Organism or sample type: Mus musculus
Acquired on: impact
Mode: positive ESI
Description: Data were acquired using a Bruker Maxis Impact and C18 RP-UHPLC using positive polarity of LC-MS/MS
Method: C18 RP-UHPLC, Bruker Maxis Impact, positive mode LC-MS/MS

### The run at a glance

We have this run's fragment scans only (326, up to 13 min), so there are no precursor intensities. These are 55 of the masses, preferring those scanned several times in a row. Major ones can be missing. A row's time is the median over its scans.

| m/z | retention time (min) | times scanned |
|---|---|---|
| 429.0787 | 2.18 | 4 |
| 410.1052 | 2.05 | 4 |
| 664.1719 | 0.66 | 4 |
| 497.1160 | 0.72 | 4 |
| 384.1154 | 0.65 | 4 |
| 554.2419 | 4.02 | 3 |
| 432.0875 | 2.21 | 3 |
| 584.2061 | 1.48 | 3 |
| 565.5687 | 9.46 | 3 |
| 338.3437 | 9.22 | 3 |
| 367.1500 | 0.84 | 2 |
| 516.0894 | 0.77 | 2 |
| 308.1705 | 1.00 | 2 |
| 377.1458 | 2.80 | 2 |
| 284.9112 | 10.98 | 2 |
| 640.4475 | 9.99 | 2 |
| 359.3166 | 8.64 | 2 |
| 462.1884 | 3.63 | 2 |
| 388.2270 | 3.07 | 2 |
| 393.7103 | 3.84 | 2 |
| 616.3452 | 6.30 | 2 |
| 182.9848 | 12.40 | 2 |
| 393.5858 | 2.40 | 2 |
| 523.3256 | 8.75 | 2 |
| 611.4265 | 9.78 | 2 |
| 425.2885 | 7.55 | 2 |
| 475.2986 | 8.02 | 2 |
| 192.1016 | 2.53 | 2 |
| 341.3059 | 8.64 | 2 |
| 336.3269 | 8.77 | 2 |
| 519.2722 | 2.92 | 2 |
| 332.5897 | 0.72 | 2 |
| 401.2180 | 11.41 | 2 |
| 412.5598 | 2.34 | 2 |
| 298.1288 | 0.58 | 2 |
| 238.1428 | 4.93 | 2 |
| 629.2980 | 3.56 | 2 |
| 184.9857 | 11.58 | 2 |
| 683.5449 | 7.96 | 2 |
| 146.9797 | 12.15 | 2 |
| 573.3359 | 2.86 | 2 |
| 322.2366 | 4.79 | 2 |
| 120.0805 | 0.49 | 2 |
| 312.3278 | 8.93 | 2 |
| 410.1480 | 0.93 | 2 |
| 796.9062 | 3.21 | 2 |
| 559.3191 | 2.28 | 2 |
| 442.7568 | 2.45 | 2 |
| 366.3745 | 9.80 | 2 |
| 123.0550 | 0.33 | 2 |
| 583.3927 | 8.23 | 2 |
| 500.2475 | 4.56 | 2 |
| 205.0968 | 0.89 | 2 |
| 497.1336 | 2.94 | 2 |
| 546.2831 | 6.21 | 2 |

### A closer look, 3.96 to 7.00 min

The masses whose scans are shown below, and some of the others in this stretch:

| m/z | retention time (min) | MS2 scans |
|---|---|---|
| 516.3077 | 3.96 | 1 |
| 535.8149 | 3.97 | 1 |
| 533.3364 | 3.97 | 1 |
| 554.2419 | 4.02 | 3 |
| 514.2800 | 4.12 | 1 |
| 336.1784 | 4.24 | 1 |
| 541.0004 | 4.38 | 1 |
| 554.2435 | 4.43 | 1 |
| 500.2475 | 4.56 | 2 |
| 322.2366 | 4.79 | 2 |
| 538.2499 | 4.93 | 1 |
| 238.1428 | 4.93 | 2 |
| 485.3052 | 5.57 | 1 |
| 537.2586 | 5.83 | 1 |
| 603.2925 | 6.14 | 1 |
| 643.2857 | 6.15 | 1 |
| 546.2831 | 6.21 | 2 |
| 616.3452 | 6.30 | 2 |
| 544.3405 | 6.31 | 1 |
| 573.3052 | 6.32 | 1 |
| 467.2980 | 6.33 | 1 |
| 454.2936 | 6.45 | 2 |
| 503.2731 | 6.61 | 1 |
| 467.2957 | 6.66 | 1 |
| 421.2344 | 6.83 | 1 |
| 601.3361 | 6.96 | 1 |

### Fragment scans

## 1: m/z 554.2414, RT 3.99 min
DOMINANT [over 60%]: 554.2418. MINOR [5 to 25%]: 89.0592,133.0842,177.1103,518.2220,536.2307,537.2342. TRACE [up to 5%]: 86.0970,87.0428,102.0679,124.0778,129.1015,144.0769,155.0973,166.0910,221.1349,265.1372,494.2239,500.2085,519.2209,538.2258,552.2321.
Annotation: Mass differences fit H2O to 536.2307, 2 H2O to 518.2220. Small ions: 89.0592 C4H9O2+, 87.0428 C4H7O2+, 86.0970 C5H12N+. Formula: undetermined. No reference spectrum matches.

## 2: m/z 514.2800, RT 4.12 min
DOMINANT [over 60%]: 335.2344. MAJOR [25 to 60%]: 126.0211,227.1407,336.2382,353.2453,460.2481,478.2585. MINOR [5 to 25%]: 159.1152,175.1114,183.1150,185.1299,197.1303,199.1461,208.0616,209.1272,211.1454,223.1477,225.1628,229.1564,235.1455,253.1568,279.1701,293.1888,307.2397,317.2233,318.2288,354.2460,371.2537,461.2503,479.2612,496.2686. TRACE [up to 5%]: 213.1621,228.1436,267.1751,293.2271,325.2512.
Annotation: [M+H]+ of C26H43NO7S, probably 7-oxo-taurodeoxycholate, CC(CCC(=O)NCCS(=O)(=O)O)C1CCC2C3C(=O)CC4CC(O)CCC4(C)C3CC(O)C12C. Confidence 0.70. Class: Steroids and steroid derivatives.
Ranked candidates for C26H43NO7S [M+H]+: 7-oxo-taurodeoxycholate, CC(CCC(=O)NCCS(=O)(=O)O)C1CCC2C3C(=O)CC4CC(O)CCC4(C)C3CC(O)C12C: 0.70; none of these: 0.30
Assigned peaks: 126.0211 C2H8NO3S+; 159.1152 C12H15+; 175.1114 C12H15O+; 183.1150 C14H15+; 185.1299 C14H17+; 197.1303 C15H17+; 199.1461 C15H19+; 211.1454 C16H19+; 213.1621 C16H21+; 223.1477 C17H19+; 225.1628 C17H21+; 227.1407 C16H19O+; 229.1564 C16H21O+; 235.1455 C18H19+; 253.1568 C18H21O+; 293.2271 C19H33S+; 307.2397 C23H31+; 317.2233 C24H29+; 325.2512 C23H33O+; 335.2344 C24H31O+; 353.2453 C24H33O2+; 371.2537 C24H35O3+; 460.2481 C26H38NO4S+; 461.2503 C23H41O7S+; 478.2585 C26H40NO5S+; 496.2686 C26H42NO6S+

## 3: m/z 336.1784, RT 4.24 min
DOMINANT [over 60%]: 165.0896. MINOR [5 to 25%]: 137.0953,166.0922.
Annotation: Tentative composition C18H26NO5+. This scan alone may not settle the call. Confidence 0.78.
Assigned peaks: 137.0953 C9H13O+; 165.0896 C10H13O2+

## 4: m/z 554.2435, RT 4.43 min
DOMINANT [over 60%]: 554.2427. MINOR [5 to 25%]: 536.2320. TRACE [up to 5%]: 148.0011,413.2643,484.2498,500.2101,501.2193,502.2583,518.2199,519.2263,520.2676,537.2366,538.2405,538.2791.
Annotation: Mass differences fit H2O to 536.2320, 2 H2O to 518.2199, 3 H2O to 500.2101. Tentative formulas, best first: C23H40NO14+ 0.79. The first would be C23H39NO14 as [M+H]+. Under C23H40NO14+: peaks explained: 536.2320 C23H38NO13+, 518.2199 C23H36NO12+, 501.2193 C20H37O14+, 500.2101 C23H34NO11+. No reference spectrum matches.

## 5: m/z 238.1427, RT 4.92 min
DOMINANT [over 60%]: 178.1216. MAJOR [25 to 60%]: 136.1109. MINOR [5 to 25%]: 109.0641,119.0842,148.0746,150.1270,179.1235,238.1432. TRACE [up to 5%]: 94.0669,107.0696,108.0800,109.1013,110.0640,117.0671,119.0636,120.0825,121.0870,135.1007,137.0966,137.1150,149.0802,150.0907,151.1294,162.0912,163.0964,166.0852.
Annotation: Likely formula C13H19NO3 ([M+H]+, ion C13H20NO3+). Confidence 0.85.
Assigned peaks: 109.0641 C7H9O+; 119.0842 C9H11+; 136.1109 C9H14N+; 137.0966 C9H13O+; 148.0746 C9H10NO+; 150.1270 C10H16N+; 178.1216 C11H16NO+; 238.1432 C13H20NO3+ precursor

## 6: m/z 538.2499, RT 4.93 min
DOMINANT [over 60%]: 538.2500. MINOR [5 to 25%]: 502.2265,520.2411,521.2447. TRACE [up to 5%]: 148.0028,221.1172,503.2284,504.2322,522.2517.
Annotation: Mass differences fit H2O to 520.2411, 2 H2O to 502.2265. Formula: undetermined. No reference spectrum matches.

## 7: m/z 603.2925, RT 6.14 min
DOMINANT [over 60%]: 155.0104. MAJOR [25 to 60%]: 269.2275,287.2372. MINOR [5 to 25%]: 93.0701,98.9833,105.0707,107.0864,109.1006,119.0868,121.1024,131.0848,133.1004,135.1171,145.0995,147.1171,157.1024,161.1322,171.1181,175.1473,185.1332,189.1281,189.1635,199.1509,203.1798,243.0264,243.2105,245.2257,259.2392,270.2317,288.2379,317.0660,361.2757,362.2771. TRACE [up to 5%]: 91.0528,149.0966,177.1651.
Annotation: Tentative composition C29H48O11P+. Confidence 0.69.
Assigned peaks: 91.0528 C7H7+; 93.0701 C7H9+; 98.9833 H4O4P+; 105.0707 C8H9+; 107.0864 C8H11+; 109.1006 C8H13+; 119.0868 C9H11+; 121.1024 C9H13+; 131.0848 C10H11+; 133.1004 C10H13+; 135.1171 C10H15+; 145.0995 C11H13+; 147.1171 C11H15+; 149.0966 C10H13O+; 155.0104 C3H8O5P+; 157.1024 C12H13+; 161.1322 C12H17+; 171.1181 C13H15+; 175.1473 C13H19+; 177.1651 C13H21+; 185.1332 C14H17+; 189.1281 C13H17O+; 189.1635 C14H21+; 203.1798 C15H23+; 243.2105 C18H27+; 245.2257 C18H29+; 259.2392 C19H31+; 269.2275 C20H29+; 287.2372 C20H31O+; 361.2757 C23H37O3+

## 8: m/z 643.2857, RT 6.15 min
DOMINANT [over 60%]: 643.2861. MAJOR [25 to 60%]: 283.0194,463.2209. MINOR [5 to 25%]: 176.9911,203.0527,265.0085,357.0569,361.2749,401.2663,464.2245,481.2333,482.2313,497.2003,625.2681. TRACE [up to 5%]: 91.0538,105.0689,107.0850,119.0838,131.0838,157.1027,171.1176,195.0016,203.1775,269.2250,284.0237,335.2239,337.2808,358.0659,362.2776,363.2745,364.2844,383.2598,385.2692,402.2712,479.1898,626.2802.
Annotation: A weak lead: LPI 20:4, C29H49O12P, [M+Na]+. Confidence 0.57.
Assigned peaks: 176.9911 C3H7NaO5P+; 195.0016 C3H9NaO6P+; 361.2749 C23H37O3+; 463.2209 C23H37NaO6P+; 625.2681 C29H47NaO11P+; 643.2861 C29H49NaO12P+ precursor

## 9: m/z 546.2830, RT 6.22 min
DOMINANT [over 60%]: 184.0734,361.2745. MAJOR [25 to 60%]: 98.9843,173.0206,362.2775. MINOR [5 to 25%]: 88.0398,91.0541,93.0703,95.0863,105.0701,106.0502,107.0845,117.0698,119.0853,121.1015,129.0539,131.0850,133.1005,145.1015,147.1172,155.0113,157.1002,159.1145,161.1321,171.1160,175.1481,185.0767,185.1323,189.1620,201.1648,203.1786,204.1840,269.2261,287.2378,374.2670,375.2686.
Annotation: A weak lead: LPS 20:4, C26H44NO9P, [M+H]+. Confidence 0.58.
Assigned peaks: 88.0398 C3H6NO2+; 91.0541 C7H7+; 93.0703 C7H9+; 95.0863 C7H11+; 98.9843 H4O4P+; 105.0701 C8H9+; 106.0502 C3H8NO3+; 107.0845 C8H11+; 117.0698 C9H9+; 119.0853 C9H11+; 121.1015 C9H13+; 129.0539 C6H9O3+; 131.0850 C10H11+; 133.1005 C10H13+; 145.1015 C11H13+; 147.1172 C11H15+; 157.1002 C12H13+; 161.1321 C12H17+; 171.1160 C13H15+; 173.0206 C3H10O6P+; 175.1481 C13H19+; 185.1323 C14H17+; 189.1620 C14H21+; 201.1648 C15H21+; 203.1786 C15H23+; 269.2261 C20H29+; 287.2378 C20H31O+; 361.2745 C23H37O3+; 374.2670 C23H36NO3+

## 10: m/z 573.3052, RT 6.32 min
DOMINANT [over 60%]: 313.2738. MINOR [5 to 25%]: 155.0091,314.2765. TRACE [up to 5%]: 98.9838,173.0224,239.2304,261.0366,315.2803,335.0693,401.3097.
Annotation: Likely the lipid LPI 16:0 (C25H49O12P, [M+H]+). Confidence 0.90.
Assigned peaks: 155.0091 C3H8O5P+; 313.2738 C19H37O3+

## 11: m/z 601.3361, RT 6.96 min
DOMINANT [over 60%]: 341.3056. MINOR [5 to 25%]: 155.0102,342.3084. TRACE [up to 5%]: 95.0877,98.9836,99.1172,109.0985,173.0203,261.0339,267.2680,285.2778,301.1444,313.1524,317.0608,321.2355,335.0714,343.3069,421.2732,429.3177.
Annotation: Likely the lipid LPI 18:0 (C27H53O12P, [M+H]+). Confidence 0.78.
Assigned peaks: 155.0102 C3H8O5P+; 341.3056 C21H41O3+

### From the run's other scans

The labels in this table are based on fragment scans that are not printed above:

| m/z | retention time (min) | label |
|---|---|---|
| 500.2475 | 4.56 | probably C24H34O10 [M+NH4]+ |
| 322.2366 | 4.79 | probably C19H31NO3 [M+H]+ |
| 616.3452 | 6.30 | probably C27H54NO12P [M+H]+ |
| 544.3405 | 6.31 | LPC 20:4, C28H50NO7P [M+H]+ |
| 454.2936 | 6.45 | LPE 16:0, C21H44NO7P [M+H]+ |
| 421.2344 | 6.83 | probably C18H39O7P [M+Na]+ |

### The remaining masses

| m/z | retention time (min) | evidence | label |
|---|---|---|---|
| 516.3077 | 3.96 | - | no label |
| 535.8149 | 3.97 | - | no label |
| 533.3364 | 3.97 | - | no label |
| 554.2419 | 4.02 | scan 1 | no label |
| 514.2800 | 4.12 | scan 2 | likely 7-oxo-taurodeoxycholate, C26H43NO7S [M+H]+ |
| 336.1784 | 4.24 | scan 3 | tentatively C18H26NO5+ |
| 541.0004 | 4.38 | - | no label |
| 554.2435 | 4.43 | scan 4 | no label |
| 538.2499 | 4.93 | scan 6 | no label |
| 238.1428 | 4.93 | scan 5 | probably C13H19NO3 [M+H]+ |
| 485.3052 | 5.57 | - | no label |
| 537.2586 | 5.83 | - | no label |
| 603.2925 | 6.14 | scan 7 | tentatively C29H48O11P+ |
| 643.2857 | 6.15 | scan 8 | tentatively LPI 20:4, C29H49O12P [M+Na]+ |
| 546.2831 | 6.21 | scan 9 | tentatively LPS 20:4, C26H44NO9P [M+H]+ |
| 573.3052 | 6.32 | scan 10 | likely LPI 16:0, C25H49O12P [M+H]+ |
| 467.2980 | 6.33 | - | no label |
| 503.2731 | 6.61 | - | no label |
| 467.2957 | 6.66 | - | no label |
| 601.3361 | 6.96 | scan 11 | likely LPI 18:0, C27H53O12P [M+H]+ |